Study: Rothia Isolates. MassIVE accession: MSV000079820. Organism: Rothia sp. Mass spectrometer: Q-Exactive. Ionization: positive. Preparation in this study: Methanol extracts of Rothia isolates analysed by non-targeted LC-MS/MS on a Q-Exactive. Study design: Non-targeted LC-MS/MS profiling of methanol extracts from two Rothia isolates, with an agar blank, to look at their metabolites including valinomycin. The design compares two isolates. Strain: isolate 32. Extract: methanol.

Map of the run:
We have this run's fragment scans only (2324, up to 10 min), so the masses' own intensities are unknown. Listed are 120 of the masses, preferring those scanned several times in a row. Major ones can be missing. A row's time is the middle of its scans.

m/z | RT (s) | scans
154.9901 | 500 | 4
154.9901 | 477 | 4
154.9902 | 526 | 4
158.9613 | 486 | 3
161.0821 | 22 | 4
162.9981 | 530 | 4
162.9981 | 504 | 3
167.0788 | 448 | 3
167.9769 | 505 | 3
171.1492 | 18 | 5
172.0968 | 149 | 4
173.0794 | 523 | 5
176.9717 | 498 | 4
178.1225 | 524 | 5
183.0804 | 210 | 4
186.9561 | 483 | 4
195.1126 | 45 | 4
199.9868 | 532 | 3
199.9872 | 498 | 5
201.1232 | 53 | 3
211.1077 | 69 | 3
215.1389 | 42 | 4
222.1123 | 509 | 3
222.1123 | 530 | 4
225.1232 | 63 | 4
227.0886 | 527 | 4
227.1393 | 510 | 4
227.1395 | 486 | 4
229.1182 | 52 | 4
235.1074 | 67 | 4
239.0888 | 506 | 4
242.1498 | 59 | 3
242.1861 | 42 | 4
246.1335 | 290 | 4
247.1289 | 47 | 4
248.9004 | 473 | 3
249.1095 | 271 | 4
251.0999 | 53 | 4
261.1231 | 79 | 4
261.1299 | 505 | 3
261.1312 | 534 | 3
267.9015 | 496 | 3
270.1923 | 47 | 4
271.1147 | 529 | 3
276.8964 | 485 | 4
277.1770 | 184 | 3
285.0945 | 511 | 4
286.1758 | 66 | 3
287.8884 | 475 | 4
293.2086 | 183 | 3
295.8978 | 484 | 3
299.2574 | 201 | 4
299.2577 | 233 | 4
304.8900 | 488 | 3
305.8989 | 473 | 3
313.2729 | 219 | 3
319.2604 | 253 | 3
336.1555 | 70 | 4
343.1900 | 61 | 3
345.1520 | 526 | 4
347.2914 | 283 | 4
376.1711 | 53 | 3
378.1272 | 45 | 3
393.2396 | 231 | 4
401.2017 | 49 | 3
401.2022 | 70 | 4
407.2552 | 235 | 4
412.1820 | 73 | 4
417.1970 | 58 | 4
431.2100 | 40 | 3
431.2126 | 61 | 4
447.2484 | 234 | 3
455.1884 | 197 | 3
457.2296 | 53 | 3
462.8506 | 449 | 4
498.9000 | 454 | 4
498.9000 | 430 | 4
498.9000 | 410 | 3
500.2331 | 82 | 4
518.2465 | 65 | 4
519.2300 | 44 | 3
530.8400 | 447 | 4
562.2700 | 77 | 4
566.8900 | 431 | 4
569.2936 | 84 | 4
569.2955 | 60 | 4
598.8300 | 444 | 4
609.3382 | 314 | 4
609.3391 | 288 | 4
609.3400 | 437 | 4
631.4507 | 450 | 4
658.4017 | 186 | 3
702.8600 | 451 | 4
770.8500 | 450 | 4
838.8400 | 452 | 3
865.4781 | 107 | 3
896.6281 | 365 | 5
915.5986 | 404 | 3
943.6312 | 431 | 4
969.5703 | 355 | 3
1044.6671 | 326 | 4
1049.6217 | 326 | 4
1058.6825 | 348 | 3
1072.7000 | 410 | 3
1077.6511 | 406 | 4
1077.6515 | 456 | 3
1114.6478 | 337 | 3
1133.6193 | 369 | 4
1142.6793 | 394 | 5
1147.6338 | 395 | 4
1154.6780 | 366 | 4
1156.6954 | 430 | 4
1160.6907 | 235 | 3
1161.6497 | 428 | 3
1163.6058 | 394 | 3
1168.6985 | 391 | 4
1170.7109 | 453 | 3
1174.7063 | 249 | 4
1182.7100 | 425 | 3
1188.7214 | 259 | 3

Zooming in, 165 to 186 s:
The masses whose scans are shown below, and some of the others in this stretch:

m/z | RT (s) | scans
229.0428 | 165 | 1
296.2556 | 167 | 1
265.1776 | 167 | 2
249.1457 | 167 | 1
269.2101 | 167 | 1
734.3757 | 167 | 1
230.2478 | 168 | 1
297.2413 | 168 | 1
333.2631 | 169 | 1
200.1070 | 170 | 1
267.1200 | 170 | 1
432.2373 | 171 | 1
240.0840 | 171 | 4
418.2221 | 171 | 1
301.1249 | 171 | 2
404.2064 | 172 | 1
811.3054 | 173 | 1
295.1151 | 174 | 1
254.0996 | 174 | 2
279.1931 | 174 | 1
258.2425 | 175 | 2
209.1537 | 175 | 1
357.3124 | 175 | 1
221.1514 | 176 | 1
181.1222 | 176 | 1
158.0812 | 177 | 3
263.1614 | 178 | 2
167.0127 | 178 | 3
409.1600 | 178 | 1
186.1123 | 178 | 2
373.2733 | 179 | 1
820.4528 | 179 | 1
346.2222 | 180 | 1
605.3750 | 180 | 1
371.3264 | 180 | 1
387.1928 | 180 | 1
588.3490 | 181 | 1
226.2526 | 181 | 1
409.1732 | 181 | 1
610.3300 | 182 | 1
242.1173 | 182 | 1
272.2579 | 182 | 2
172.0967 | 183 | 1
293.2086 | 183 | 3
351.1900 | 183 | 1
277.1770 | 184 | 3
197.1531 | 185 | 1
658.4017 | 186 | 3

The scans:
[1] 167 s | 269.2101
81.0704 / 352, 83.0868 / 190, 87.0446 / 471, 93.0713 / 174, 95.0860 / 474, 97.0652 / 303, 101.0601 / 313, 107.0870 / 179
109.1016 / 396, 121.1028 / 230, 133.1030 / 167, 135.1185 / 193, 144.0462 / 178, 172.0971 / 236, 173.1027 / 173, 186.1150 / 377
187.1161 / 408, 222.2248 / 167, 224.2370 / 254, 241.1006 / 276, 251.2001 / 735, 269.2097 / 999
Best ion formula, uncertain: C16H29O3+.

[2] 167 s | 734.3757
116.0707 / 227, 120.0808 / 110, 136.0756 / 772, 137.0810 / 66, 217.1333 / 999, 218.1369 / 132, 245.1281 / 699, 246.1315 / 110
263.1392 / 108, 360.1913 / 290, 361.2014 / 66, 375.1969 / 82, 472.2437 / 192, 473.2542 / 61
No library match. No formula scored well. By mass alone: 136.0756 C8H10NO+, 120.0808 C8H10N+, 116.0707 C5H10NO2+.

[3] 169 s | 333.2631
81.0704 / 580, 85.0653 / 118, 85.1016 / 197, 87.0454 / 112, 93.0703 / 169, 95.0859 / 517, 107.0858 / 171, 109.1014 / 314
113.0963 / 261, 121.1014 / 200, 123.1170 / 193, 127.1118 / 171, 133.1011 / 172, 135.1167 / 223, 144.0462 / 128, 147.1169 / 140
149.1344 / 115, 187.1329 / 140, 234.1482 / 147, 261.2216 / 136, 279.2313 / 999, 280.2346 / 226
Likely formula C18H36O5 ([M+H]+, ion C18H37O5+). (p = 0.99).
Fragment ions:
m/z 81.0704 C6H9+
m/z 85.0653 C5H9O+
m/z 85.1016 C6H13+
m/z 93.0703 C7H9+
m/z 95.0859 C7H11+
m/z 107.0858 C8H11+
m/z 109.1014 C8H13+
m/z 113.0963 C7H13O+
m/z 121.1014 C9H13+
m/z 123.1170 C9H15+
m/z 127.1118 C8H15O+
m/z 133.1011 C10H13+
m/z 135.1167 C10H15+
m/z 147.1169 C11H15+
m/z 187.1329 C10H19O3+
m/z 261.2216 C18H29O+
m/z 279.2313 C18H31O2+ loss of 3 H2O
Chance of each structure for C18H36O5 [M+H]+:
9% 9,11,12-trihydroxyoctadecanoic acid, CCCCCCC(O)C(O)CC(O)CCCCCCCC(=O)O
6% 10,11,12-trihydroxyoctadecanoic acid, CCCCCCC(O)C(O)C(O)CCCCCCCCC(=O)O
5% 9,10,12-trihydroxyoctadecanoic acid, CCCCCCC(O)CC(O)C(O)CCCCCCCC(=O)O
80% none of these

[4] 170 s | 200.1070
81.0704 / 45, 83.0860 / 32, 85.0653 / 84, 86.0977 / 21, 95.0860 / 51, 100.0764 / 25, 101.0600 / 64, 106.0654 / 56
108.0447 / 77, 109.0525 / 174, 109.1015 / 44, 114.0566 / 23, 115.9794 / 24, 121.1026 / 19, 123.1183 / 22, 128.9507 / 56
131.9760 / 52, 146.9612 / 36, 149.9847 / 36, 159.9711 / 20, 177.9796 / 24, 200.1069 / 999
Likely formula C13H13NO ([M+H]+, ion C13H14NO+). (p = 0.86).
Fragment ions:
m/z 81.0704 C6H9+
m/z 85.0653 C5H9O+
m/z 95.0860 C7H11+
m/z 100.0764 C5H10NO+
m/z 106.0654 C7H8N+ loss of C6H6O
m/z 108.0447 C6H6NO+ loss of C7H8
m/z 109.0525 C6H7NO+•
m/z 200.1069 C13H14NO+ precursor
Chance of each structure for C13H13NO [M+H]+:
22% p-(p-Toluidino)phenol, Cc1ccc(Nc2ccc(O)cc2)cc1
78% none of these

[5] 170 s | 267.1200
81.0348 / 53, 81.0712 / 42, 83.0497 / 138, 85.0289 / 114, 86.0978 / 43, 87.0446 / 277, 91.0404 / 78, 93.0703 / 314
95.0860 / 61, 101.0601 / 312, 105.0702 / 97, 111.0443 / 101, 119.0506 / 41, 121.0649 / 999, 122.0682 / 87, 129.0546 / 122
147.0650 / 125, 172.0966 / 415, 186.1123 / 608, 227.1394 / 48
Best ion formula, uncertain: C12H20NaO5+. This spectrum alone may not be enough to confirm it. (p = 0.63).
Fragment ions:
m/z 83.0497 C5H7O+
m/z 85.0289 C4H5O2+
m/z 87.0446 C4H7O2+
m/z 93.0703 C7H9+
m/z 95.0860 C7H11+
m/z 101.0601 C5H9O2+
m/z 105.0702 C8H9+
m/z 111.0443 C6H7O2+
m/z 121.0649 C8H9O+
m/z 129.0546 C6H9O3+
m/z 147.0650 C6H11O4+

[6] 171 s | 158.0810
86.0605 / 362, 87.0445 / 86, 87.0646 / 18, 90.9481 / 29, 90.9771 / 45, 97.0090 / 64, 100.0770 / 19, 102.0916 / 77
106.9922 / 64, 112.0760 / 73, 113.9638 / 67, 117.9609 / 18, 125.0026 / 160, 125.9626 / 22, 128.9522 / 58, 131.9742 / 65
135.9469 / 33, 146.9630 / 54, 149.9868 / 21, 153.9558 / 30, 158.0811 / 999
Best ion formula, uncertain: C7H12NO3+. May be an in-source fragment. (p = 0.85).
Fragment ions:
m/z 86.0605 C4H8NO+ loss of C3H4O2
m/z 87.0445 C4H7O2+ loss of C3H5NO
m/z 102.0916 C5H12NO+ loss of C2O2
m/z 112.0760 C6H10NO+ loss of CH2O2
m/z 158.0811 C7H12NO3+ precursor

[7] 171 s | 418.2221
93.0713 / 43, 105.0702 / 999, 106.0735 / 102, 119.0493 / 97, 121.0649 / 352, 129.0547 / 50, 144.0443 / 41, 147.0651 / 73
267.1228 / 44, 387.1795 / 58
Likely formula C23H28O6 ([M+NH4]+, ion C23H32NO6+). (p = 0.72).
Fragment ions:
m/z 105.0702 C8H9+
m/z 119.0493 C8H7O+
m/z 121.0649 C8H9O+
m/z 129.0547 C6H9O3+
m/z 147.0651 C6H11O4+
m/z 267.1228 C14H19O5+
m/z 387.1795 C22H27O6+ loss of CH5N
Chance of each structure for C23H28O6 [M+NH4]+:
8% Cc1ccc(C2OC(C(O)CO)C3OC(c4ccc(C)cc4)OC(C)C3O2)cc1 (in silico)
4% Cc1ccc(C2COC3COC(c4ccc(C)cc4)OC3C(C(O)CO)O2)cc1
4% Cc1ccc(C2OC3COC(c4ccc(C)c(C)c4)OC3C(C(O)CO)O2)cc1
84% none of these

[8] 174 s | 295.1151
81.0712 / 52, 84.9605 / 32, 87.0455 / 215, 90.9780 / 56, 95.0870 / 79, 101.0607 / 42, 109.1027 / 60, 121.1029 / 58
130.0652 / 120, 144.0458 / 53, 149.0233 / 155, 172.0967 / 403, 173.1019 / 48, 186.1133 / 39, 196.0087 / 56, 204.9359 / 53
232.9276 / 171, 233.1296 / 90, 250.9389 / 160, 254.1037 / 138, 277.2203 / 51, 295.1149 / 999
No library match. No formula scored well. By mass alone: 172.0967 C8H14NO3+, 130.0652 C9H8N+.

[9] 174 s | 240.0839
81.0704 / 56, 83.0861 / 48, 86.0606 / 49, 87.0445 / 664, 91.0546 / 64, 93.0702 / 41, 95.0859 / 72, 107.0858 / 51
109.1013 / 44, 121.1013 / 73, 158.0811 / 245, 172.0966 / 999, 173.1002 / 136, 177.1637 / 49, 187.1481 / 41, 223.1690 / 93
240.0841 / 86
Best ion formula, uncertain: C9H15NNaO5+. Another ion of the same compound would help confirm this. (p = 0.88).
Fragment ions:
m/z 81.0704 C6H9+
m/z 83.0861 C6H11+
m/z 86.0606 C4H8NO+
m/z 87.0445 C4H7O2+
m/z 91.0546 C7H7+
m/z 93.0702 C7H9+
m/z 95.0859 C7H11+
m/z 107.0858 C8H11+
m/z 109.1013 C8H13+
m/z 158.0811 C7H12NO3+ loss of C2H3NaO2
m/z 172.0966 C8H14NO3+ loss of CHNaO2
m/z 240.0841 C9H15NNaO5+ precursor

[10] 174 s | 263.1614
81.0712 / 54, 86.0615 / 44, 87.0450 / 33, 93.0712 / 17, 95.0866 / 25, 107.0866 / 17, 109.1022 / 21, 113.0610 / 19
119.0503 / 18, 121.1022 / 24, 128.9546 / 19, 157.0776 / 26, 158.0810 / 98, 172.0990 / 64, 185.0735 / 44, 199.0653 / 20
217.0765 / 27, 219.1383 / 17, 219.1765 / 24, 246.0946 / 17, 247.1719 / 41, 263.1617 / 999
Best ion formula, uncertain: C14H24NaO3+. This spectrum alone may not be enough to confirm it.

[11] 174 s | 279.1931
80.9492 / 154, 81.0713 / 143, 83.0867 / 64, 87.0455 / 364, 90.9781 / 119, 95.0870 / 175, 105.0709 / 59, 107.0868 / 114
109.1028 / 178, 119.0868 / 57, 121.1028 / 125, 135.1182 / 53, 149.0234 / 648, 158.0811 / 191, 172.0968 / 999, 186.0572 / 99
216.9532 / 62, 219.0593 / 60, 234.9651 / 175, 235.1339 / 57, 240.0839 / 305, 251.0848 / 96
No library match. No formula scored well.

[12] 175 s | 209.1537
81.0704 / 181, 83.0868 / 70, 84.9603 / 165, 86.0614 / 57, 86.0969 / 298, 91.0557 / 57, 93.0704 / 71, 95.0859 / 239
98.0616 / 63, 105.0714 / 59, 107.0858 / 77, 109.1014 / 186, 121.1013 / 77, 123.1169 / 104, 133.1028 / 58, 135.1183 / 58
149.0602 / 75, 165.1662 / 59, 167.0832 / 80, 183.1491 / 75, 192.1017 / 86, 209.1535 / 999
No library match. No formula scored well. By mass alone: 123.1169 C9H15+, 121.1013 C9H13+, 109.1014 C8H13+, 107.0858 C8H11+, 95.0859 C7H11+, 93.0704 C7H9+, 86.0969 C5H12N+, 81.0704 C6H9+.

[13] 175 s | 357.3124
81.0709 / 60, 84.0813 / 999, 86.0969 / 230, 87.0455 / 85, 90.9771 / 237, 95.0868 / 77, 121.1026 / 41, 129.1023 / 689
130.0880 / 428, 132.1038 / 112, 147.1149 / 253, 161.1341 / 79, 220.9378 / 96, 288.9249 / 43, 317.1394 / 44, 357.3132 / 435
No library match. No formula scored well. By mass alone: 129.1023 C6H13N2O+, 86.0969 C5H12N+, 84.0813 C5H10N+.

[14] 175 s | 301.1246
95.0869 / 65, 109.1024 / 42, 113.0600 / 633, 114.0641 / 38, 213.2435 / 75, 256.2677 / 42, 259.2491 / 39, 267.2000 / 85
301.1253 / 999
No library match. Ranked ion formulas (unconfirmed): C18H21O2S+, score 0.19. By mass alone: 113.0600 C6H9O2+.

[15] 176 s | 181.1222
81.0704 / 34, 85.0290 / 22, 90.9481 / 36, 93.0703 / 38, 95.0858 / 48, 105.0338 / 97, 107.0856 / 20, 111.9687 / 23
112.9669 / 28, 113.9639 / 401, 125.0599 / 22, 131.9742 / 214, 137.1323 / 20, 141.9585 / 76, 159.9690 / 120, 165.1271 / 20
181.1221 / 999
Ion formula C11H17O2+; adduct and structure open. This scan alone may not settle the call.

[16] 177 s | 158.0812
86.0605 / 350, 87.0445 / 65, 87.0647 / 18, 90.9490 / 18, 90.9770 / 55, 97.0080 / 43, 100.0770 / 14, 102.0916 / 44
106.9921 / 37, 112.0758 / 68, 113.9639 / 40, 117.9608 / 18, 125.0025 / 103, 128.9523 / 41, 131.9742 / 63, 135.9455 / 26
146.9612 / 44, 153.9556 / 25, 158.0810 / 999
Best ion formula, uncertain: C7H12NO3+. May be an in-source fragment. (p = 0.84).
Fragment ions:
m/z 86.0605 C4H8NO+ loss of C3H4O2
m/z 87.0445 C4H7O2+ loss of C3H5NO
m/z 102.0916 C5H12NO+ loss of C2O2
m/z 112.0758 C6H10NO+ loss of CH2O2
m/z 158.0810 C7H12NO3+ precursor

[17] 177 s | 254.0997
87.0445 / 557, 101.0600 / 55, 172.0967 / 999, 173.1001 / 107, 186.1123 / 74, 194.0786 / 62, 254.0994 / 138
Tentatively 2-[acetyl(2-acetyloxyethyl)amino]ethyl acetate, CC(=O)OCCN(CCOC(C)=O)C(C)=O (C10H17NO5, [M+Na]+). (p = 0.64).
Fragment ions:
m/z 87.0445 C4H7O2+
m/z 101.0600 C5H9O2+
m/z 172.0967 C8H14NO3+ loss of C2H3NaO2
m/z 186.1123 C9H16NO3+ loss of CHNaO2
m/z 194.0786 C8H13NNaO3+ loss of C2H4O2
m/z 254.0994 C10H17NNaO5+ precursor
Chance of each structure for C10H17NO5 [M+Na]+:
64% 2-[acetyl(2-acetyloxyethyl)amino]ethyl acetate, CC(=O)OCCN(CCOC(C)=O)C(C)=O
36% none of these

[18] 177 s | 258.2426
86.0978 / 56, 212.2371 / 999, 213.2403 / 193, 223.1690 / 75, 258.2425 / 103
Best ion formula, uncertain: C15H32NO2+. This spectrum alone may not be enough to confirm it. (p = 0.60).
Fragment ions:
m/z 212.2371 C14H30N+ loss of CH2O2
m/z 258.2425 C15H32NO2+ precursor

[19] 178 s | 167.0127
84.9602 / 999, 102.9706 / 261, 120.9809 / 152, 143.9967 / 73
Reads as inorganic or metal-containing ion. (p = 0.80)

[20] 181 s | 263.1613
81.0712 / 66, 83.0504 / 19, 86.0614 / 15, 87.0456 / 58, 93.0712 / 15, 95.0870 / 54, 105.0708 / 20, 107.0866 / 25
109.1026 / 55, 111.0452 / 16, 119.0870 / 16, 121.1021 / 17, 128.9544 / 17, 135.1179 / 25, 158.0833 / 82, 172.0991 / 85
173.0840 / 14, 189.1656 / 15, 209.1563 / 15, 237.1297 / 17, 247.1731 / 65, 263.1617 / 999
Best ion formula, uncertain: C14H24NaO3+. This spectrum alone may not be enough to confirm it.

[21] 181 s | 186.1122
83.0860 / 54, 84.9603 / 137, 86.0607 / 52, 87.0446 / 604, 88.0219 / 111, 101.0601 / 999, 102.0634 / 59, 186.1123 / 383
Ion formula C9H16NO3+; adduct and structure open. (p = 0.99).
Fragment ions:
m/z 83.0860 C6H11+
m/z 86.0607 C4H8NO+
m/z 87.0446 C4H7O2+ loss of C5H9NO
m/z 101.0601 C5H9O2+ loss of C4H7NO
m/z 186.1123 C9H16NO3+ precursor

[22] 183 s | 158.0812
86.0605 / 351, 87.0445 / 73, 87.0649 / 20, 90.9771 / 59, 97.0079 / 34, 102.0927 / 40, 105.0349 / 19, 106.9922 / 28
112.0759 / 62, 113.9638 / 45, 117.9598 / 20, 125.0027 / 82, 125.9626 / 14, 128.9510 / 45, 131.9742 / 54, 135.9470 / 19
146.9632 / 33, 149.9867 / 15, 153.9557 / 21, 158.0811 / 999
Best ion formula, uncertain: C7H12NO3+. This spectrum alone may not be enough to confirm it. (p = 0.82).
Fragment ions:
m/z 86.0605 C4H8NO+ loss of C3H4O2
m/z 87.0445 C4H7O2+ loss of C3H5NO
m/z 112.0759 C6H10NO+ loss of CH2O2
m/z 158.0811 C7H12NO3+ precursor

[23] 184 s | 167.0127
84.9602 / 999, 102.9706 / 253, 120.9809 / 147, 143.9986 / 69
Reads as inorganic or metal-containing ion. (p = 0.80)

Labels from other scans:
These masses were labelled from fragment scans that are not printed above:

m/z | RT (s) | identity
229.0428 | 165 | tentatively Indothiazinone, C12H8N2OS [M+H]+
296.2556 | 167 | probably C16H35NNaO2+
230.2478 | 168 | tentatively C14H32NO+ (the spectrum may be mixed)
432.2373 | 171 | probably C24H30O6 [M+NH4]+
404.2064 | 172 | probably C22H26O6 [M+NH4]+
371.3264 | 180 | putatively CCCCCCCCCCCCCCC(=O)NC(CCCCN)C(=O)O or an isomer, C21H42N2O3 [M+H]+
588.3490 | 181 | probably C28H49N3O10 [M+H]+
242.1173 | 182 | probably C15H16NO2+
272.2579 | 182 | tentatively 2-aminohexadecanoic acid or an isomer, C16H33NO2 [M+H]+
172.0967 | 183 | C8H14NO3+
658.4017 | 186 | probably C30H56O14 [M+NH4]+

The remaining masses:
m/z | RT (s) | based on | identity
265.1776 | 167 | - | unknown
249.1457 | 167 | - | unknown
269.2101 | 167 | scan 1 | tentatively C16H29O3+
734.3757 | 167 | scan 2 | unknown
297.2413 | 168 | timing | probably [M+H-2H2O]+ of the molecule that gives 333.2631 (C18H36O5)
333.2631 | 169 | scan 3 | probably C18H36O5 [M+H]+
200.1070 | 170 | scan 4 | probably C13H13NO [M+H]+
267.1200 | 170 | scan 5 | tentatively C12H20NaO5+
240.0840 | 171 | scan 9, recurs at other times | tentatively C9H15NNaO5+ (perhaps background, or a peak's tail)
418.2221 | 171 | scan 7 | probably C23H28O6 [M+NH4]+
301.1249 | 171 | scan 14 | unknown
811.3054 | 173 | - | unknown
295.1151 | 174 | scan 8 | unknown
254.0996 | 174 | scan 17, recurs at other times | tentatively 2-[acetyl(2-acetyloxyethyl)amino]ethyl acetate, C10H17NO5 [M+Na]+, usually a lab contaminant (perhaps background, or a peak's tail)
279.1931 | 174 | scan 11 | unknown
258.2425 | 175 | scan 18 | tentatively C15H32NO2+
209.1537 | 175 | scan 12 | unknown
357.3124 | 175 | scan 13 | unknown
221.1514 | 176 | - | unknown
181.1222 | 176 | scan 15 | probably C11H17O2+
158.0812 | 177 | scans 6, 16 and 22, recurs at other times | tentatively C7H12NO3+ (perhaps background, or a peak's tail)
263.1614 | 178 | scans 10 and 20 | tentatively C14H24NaO3+
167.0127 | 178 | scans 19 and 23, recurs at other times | probably an inorganic or metal-containing ion (perhaps background, or a peak's tail)
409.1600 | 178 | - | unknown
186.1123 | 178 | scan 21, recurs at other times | C9H16NO3+ (perhaps background, or a peak's tail)
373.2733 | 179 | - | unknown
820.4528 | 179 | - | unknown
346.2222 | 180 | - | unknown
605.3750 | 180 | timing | probably [M+NH4]+ of the molecule that gives 588.3490 (C28H49N3O10)
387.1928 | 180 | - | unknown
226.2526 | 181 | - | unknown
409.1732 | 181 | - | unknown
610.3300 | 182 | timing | probably [M+Na]+ of the molecule that gives 588.3490 (C28H49N3O10)
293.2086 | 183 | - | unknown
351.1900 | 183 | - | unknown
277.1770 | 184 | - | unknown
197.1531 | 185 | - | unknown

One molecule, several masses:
- At 169 s, 2 masses probably come from one molecule, C18H36O5: 333.2631 [M+H]+ and 297.2413 [M+H-2H2O]+.
- At 181 s, 3 masses probably come from one molecule, C28H49N3O10: 588.3490 [M+H]+, 610.3300 [M+Na]+ and 605.3750 [M+NH4]+.